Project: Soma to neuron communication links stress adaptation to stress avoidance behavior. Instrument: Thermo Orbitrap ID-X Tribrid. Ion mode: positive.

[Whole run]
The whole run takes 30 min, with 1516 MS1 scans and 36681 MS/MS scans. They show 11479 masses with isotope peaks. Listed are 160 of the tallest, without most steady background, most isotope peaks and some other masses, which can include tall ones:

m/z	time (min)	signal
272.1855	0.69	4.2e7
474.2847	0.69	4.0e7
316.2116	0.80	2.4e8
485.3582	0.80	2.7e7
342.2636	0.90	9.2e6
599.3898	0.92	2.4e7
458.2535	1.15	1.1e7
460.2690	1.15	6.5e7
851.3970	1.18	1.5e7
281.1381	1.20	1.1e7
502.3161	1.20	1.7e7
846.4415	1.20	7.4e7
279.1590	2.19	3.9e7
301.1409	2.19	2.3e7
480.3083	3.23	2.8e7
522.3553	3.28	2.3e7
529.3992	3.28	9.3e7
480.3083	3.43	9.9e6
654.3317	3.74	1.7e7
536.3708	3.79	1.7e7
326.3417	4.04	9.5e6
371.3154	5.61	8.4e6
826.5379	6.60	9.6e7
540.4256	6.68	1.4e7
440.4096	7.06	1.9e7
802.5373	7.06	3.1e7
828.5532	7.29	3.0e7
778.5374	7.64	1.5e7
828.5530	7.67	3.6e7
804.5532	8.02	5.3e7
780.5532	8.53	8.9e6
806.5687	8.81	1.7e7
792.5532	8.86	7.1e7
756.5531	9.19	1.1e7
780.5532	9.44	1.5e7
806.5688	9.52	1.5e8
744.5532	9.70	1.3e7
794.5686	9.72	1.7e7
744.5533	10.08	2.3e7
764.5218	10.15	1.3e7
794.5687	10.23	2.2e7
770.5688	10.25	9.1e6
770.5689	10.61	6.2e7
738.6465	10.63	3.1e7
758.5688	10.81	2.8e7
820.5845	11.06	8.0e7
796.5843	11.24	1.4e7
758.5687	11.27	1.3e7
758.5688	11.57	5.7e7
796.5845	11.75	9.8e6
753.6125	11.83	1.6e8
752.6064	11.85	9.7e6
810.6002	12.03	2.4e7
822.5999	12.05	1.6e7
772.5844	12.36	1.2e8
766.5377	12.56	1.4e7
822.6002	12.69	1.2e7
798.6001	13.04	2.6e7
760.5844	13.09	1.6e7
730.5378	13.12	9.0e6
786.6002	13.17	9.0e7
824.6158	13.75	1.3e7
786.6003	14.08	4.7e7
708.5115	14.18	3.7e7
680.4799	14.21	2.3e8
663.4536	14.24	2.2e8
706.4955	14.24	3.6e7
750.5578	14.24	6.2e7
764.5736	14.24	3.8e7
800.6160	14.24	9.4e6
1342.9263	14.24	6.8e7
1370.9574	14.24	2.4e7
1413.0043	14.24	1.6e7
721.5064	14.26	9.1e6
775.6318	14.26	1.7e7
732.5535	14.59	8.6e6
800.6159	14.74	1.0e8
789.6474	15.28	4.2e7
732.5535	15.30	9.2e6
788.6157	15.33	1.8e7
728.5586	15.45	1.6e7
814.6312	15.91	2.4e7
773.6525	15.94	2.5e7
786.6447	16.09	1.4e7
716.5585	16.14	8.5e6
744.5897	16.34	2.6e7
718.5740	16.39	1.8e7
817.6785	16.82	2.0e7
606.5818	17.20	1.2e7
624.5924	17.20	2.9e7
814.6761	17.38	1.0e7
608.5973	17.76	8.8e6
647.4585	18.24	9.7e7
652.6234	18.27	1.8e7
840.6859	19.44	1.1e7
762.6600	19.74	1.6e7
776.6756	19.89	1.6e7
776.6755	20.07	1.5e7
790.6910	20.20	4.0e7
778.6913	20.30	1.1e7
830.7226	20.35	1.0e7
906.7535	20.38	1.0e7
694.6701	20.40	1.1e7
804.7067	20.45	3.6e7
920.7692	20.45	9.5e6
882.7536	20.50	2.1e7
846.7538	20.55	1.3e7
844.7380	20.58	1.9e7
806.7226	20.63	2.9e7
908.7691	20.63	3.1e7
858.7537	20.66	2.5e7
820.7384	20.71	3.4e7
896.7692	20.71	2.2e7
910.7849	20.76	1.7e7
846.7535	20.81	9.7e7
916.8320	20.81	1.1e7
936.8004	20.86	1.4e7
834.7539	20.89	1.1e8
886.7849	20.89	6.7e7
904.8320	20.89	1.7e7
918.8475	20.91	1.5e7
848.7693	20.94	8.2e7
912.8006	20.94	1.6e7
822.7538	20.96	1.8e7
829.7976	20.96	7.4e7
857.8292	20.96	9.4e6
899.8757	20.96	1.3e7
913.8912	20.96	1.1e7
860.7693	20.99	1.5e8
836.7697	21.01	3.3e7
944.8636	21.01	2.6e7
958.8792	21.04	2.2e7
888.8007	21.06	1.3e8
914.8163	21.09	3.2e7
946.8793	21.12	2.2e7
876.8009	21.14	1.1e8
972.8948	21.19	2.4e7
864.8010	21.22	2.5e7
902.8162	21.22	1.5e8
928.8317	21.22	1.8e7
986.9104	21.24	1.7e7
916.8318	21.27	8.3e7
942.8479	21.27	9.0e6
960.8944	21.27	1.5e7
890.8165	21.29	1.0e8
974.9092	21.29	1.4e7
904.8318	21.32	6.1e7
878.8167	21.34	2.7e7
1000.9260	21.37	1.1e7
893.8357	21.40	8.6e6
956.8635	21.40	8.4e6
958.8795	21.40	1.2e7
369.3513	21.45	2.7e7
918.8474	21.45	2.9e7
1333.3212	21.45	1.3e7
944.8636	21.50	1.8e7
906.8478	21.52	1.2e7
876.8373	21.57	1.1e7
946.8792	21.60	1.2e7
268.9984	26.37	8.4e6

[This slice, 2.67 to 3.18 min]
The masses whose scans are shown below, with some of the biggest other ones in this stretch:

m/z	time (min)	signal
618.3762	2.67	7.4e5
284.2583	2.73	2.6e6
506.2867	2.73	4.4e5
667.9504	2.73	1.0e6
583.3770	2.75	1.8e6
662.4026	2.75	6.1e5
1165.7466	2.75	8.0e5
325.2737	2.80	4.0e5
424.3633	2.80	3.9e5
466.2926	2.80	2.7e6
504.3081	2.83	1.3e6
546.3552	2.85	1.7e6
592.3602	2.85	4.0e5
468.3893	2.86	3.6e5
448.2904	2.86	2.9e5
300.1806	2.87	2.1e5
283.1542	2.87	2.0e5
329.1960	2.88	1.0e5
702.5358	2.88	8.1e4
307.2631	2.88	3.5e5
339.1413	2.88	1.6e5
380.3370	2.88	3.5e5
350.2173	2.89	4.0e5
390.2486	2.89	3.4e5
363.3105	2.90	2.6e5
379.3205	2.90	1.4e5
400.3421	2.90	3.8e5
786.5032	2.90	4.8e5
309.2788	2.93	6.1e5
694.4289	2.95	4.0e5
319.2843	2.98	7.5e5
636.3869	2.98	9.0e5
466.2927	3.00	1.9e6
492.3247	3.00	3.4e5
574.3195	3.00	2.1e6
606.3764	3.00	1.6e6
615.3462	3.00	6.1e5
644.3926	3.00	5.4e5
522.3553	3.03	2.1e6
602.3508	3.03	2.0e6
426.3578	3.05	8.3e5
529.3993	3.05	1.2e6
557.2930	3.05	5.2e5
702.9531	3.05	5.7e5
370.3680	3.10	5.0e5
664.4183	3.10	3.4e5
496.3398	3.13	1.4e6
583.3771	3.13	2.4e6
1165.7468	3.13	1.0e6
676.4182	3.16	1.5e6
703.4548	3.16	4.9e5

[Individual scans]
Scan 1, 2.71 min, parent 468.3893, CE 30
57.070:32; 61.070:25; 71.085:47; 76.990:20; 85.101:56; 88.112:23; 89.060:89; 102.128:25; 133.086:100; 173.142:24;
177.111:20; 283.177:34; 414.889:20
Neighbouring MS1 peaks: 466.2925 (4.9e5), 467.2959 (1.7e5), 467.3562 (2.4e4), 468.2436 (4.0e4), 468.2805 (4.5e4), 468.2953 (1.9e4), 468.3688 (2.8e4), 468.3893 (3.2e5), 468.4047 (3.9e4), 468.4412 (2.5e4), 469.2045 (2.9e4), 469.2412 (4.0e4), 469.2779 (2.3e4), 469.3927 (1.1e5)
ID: The ion is C24H54NO7+. (p = 1.00). Class: Organooxygen compounds.
Peaks: 85.101 = C6H13+ | 71.085 = C5H11+ | 57.070 = C4H9+

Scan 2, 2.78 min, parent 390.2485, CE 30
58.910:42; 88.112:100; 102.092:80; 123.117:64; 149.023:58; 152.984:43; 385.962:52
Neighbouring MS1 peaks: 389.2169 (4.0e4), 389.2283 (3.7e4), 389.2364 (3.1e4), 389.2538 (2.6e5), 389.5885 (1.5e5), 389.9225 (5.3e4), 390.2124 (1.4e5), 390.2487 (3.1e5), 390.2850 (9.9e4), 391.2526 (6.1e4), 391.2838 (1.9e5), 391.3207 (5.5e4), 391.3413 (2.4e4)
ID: Tentative composition C19H36NO7+. This scan alone may not settle the call. (p = 0.82) The spectrum may be mixed.
Peaks: 149.023 = C8H5O3+ | 123.117 = C9H15+ | 102.092 = C5H12NO+ | 88.112 = C5H14N+

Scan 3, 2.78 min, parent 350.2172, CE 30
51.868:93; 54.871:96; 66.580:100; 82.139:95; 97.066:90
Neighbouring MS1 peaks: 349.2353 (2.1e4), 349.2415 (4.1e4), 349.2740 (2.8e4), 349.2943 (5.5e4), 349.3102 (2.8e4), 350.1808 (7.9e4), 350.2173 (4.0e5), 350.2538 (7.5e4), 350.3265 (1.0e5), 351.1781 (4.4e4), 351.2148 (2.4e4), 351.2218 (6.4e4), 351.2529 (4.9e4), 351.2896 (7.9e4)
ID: Tentative composition C16H32NO7+. This scan alone may not settle the call. Much of the strong signal is not assigned to this ion.

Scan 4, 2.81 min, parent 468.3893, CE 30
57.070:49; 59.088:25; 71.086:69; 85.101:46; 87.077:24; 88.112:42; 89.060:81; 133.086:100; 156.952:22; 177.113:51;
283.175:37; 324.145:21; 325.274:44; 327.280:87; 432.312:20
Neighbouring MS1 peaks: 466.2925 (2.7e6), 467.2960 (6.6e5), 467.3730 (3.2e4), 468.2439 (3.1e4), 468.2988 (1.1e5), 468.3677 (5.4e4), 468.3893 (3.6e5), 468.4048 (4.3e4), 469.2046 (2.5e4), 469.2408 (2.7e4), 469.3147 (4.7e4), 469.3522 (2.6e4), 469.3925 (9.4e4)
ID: Tentative composition C24H54NO7+. (p = 0.74).
Peaks: 283.175 = C12H27O7+ | 85.101 = C6H13+ | 71.086 = C5H11+ | 57.070 = C4H9+

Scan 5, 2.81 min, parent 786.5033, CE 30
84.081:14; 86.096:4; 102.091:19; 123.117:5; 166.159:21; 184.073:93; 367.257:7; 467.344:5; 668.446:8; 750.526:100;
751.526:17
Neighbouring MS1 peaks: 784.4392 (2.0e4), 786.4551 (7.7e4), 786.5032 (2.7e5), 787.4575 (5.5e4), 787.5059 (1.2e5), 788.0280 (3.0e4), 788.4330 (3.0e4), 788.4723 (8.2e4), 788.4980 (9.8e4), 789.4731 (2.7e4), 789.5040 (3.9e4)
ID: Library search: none. No confident formula. Precursor loses HCl to 750.526. Fragments with one fitting formula: 102.091 C5H12NO+, 84.081 C5H10N+.

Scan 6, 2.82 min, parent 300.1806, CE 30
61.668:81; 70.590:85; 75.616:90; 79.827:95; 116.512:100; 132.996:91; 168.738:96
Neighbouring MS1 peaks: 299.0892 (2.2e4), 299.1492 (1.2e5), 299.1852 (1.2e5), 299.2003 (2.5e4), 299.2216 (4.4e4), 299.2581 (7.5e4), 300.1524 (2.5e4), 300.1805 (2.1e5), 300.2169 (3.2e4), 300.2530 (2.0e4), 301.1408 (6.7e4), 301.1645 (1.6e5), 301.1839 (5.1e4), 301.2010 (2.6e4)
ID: Tentative composition C15H26NO5+. This scan alone may not settle the call. Much of the strong signal is not assigned to this ion.

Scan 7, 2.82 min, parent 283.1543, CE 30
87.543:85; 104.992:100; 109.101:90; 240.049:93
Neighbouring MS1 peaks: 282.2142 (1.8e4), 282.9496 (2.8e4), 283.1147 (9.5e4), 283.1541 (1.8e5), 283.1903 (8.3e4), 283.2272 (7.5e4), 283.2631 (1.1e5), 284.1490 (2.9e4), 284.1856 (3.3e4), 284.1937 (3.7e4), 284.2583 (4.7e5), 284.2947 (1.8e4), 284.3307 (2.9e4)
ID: Tentative composition C15H23O5+. This scan alone may not settle the call. Much of the strong signal is not assigned to this ion. The spectrum may be mixed.

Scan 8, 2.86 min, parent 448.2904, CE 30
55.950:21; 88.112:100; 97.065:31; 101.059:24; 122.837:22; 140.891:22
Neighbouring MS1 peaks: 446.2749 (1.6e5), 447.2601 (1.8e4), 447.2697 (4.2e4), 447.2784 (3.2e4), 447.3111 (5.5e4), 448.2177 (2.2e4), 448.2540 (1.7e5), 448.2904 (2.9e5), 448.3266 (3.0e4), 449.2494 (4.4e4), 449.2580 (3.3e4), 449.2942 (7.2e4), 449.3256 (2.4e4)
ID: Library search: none. No confident formula. Fragments with one fitting formula: 101.059 C5H9O2+, 88.112 C5H14N+.

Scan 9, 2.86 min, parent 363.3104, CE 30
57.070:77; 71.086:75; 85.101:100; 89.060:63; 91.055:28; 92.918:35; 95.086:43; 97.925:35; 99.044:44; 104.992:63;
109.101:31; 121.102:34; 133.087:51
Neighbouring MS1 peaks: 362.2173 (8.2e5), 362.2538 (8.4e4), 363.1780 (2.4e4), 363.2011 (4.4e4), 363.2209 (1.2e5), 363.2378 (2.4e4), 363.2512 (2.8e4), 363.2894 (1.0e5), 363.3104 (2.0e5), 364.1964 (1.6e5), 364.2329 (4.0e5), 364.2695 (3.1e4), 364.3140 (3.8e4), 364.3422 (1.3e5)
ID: The ion is C20H43O5+. (p = 0.94).
Peaks: 121.102 = C9H13+ | 109.101 = C8H13+ | 99.044 = C5H7O2+ | 95.086 = C7H11+ | 85.101 = C6H13+ | 71.086 = C5H11+ | 57.070 = C4H9+
Ranked candidates for C20H42O5 [M+H]+: 3,6,9,12-Tetraoxatetracosan-1-ol, CCCCCCCCCCCCOCCOCCOCCOCCO 29% | not listed 71%

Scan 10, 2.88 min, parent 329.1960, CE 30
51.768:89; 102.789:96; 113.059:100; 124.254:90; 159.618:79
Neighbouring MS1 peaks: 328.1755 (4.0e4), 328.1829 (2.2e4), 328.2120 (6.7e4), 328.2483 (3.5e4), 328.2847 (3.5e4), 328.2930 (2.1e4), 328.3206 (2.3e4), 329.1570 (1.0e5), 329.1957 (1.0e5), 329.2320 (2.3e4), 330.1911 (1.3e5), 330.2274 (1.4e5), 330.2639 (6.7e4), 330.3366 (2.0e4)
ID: Tentative composition C17H29O6+. Another ion of the same compound would help confirm this. Much of the strong signal is not assigned to this ion. The spectrum may be mixed.

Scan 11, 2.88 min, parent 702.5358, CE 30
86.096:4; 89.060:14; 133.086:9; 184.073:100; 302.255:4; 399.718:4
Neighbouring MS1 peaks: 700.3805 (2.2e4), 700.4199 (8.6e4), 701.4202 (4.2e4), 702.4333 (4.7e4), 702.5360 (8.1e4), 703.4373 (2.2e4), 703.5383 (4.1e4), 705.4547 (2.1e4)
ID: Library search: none. No confident formula. Fragments with one fitting formula: 133.086 C6H13O3+, 89.060 C4H9O2+.

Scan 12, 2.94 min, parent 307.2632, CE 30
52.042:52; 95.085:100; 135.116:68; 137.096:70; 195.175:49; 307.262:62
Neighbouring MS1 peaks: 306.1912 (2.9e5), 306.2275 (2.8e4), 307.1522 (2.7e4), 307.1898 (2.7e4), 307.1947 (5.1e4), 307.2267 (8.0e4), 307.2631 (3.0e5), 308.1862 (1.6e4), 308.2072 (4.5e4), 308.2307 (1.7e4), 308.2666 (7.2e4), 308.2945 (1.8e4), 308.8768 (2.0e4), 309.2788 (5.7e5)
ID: The ion is C20H35O2+. (p = 0.99).
Peaks: 307.262 = C20H35O2+ (precursor) | 195.175 = C13H23O+ | 137.096 = C9H13O+ | 135.116 = C10H15+ | 95.085 = C7H11+
Ranked candidates for C20H34O2 [M+H]+: CC1CC2(C)C(CCC3C4CCC(O)C4(C)CCC32)CC1O 18% | CC(O)C1CCC2C3CCC4CC(O)CCC4C3CCC12C 4% | CC1=CCC2(C(C)C)CC(C)(O2)C(=O)CCCC(C)CCC1 (in silico) 3% | not listed 75%

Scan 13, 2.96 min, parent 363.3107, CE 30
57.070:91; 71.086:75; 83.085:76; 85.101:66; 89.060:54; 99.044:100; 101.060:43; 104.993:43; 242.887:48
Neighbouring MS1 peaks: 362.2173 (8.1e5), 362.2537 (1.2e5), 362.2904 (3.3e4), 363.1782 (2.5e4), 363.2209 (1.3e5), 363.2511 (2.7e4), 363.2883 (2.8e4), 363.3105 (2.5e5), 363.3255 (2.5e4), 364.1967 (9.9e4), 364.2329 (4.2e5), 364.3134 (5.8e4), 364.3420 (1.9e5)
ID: Tentative composition C20H43O5+. (p = 0.69) The spectrum may be mixed.
Peaks: 101.060 = C5H9O2+ | 99.044 = C5H7O2+ | 85.101 = C6H13+ | 83.085 = C6H11+ | 71.086 = C5H11+ | 57.070 = C4H9+

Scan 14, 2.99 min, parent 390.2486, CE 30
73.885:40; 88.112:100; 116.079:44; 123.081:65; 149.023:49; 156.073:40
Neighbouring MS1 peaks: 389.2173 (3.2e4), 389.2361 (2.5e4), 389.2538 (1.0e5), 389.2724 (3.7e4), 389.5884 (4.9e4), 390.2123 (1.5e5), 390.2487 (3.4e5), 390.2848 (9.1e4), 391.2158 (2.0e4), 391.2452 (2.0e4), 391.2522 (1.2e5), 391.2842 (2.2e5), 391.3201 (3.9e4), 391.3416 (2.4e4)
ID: Tentative composition C19H36NO7+. This scan alone may not settle the call. (p = 0.73).
Peaks: 149.023 = C8H5O3+ | 123.081 = C8H11O+ | 88.112 = C5H14N+

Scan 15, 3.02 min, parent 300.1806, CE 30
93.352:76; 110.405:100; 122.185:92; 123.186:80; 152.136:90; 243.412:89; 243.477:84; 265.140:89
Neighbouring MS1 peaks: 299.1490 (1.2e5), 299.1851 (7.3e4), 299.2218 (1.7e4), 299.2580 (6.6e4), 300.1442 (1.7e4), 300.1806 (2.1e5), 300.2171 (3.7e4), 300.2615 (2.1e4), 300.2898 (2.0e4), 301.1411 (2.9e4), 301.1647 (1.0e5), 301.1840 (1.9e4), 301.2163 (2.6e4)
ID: Tentative composition C15H26NO5+. This scan alone may not settle the call. Much of the strong signal is not assigned to this ion.

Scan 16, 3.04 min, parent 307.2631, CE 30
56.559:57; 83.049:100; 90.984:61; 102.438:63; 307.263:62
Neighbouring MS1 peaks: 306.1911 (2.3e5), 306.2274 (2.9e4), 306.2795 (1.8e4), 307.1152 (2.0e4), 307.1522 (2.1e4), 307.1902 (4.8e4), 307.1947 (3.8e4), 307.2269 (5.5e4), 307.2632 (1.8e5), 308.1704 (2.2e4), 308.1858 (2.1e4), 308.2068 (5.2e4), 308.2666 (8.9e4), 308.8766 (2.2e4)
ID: The ion is C20H35O2+. This scan alone may not settle the call. Much of the strong signal is not assigned to this ion. The spectrum may be mixed.

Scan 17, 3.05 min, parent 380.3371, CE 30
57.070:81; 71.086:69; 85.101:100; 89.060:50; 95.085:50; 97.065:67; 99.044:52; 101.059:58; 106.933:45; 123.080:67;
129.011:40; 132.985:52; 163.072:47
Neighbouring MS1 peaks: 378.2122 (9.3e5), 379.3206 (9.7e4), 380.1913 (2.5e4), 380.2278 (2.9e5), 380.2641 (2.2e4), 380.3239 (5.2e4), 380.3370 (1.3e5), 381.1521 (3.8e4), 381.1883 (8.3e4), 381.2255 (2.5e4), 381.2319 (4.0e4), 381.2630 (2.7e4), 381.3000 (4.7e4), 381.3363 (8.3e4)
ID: Tentatively 3,6,9,12-Tetraoxatetracosan-1-ol, CCCCCCCCCCCCOCCOCCOCCOCCO or a related isomer (C20H42O5, [M+NH4]+). (p = 0.70) The spectrum may be mixed.
Peaks: 123.080 = C8H11O+ | 101.059 = C5H9O2+ | 99.044 = C5H7O2+ | 97.065 = C6H9O+ | 95.085 = C7H11+ | 85.101 = C6H13+ | 71.086 = C5H11+ | 57.070 = C4H9+

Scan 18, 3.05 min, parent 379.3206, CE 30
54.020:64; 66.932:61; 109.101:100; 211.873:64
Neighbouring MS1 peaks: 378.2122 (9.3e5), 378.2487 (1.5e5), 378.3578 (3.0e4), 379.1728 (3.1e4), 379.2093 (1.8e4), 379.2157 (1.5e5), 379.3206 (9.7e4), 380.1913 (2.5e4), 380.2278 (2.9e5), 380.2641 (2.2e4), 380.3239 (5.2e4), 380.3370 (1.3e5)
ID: Tentative composition C24H43O3+. This scan alone may not settle the call. Much of the strong signal is not assigned to this ion. The spectrum may be mixed.

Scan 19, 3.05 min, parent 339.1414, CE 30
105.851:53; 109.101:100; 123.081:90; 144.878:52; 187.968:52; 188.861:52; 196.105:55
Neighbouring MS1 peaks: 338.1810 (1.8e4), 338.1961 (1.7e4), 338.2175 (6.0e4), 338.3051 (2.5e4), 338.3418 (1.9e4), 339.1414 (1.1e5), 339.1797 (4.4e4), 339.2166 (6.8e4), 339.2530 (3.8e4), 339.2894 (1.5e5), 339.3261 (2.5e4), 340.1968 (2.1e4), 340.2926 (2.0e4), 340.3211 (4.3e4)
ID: The ion is C15H24NaO7+. Another ion of the same compound would help confirm this. Much of the strong signal is not assigned to this ion. The spectrum may be mixed.

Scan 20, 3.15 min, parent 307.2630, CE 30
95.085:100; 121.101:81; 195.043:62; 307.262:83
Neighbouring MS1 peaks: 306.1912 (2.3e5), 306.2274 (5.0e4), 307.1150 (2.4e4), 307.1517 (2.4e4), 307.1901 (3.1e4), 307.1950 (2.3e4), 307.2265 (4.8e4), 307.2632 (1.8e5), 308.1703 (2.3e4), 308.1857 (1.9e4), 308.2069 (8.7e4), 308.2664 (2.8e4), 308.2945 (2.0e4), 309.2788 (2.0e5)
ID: The ion is C20H35O2+. (p = 0.99).
Peaks: 307.262 = C20H35O2+ (precursor) | 121.101 = C9H13+ | 95.085 = C7H11+
Ranked candidates for C20H34O2 [M+H]+: 2,16-Kauranediol, CC1(C)CC(O)CC2(C)C1CCC13CC(CCC12)C(C)(O)C3 6% | CC(O)C1CCC2C3CCC4C(CCC4(C)O)C3CCC12C 4% | not listed 90%

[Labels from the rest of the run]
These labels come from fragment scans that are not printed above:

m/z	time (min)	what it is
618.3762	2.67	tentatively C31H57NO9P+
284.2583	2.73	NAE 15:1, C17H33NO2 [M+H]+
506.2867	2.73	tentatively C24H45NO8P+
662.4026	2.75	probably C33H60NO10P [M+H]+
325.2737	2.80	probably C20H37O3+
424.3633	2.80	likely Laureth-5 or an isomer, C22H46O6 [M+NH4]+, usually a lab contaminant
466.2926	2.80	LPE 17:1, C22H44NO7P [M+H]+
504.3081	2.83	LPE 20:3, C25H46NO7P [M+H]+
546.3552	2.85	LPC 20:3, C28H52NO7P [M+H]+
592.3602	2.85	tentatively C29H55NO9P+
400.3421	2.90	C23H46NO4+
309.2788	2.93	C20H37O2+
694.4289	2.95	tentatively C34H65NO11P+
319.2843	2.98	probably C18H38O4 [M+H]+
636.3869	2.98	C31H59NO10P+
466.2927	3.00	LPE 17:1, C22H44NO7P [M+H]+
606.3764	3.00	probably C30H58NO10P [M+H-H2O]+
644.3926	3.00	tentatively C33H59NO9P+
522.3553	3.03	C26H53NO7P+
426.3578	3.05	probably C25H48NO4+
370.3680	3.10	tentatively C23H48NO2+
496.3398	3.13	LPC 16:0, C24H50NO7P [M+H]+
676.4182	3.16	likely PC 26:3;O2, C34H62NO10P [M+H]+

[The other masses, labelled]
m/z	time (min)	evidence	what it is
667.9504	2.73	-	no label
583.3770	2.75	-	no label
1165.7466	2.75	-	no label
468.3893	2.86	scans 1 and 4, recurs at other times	C24H54NO7+ (perhaps background, or a peak's tail)
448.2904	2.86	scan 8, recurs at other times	no label (perhaps background, or a peak's tail)
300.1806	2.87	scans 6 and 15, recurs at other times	tentatively C15H26NO5+ (the spectrum may be mixed) (perhaps background, or a peak's tail)
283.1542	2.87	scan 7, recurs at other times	tentatively C15H23O5+ (the spectrum may be mixed) (perhaps background, or a peak's tail)
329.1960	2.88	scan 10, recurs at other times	tentatively C17H29O6+ (the spectrum may be mixed) (perhaps background, or a peak's tail)
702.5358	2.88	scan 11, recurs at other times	no label (perhaps background, or a peak's tail)
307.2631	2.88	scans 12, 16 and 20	C20H35O2+
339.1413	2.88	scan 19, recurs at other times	probably C15H24NaO7+ (the spectrum may be mixed) (perhaps background, or a peak's tail)
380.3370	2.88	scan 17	tentatively 3,6,9,12-Tetraoxatetracosan-1-ol or an isomer, C20H42O5 [M+NH4]+ (the spectrum may be mixed), usually a lab contaminant
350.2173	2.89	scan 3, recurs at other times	tentatively C16H32NO7+ (the spectrum may be mixed) (perhaps background, or a peak's tail)
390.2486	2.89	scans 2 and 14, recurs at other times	tentatively C19H36NO7+ (the spectrum may be mixed) (perhaps background, or a peak's tail)
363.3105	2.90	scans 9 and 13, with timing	probably [M+H]+ of the molecule that gives 380.3370 (tentatively 3,6,9,12-Tetraoxatetracosan-1-ol or an isomer), usually a lab contaminant
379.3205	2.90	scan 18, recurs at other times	tentatively C24H43O3+ (the spectrum may be mixed) (perhaps background, or a peak's tail)
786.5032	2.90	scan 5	no label
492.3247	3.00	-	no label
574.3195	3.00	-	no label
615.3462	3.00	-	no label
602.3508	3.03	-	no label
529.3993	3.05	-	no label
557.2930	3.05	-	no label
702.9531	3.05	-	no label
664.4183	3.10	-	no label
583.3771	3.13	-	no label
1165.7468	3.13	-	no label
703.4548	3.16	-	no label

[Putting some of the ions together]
- At 2.88 min, 2 masses probably come from one molecule, tentatively 3,6,9,12-Tetraoxatetracosan-1-ol or an isomer (C20H42O5), usually a lab contaminant: 380.3370 [M+NH4]+ and 363.3105 [M+H]+.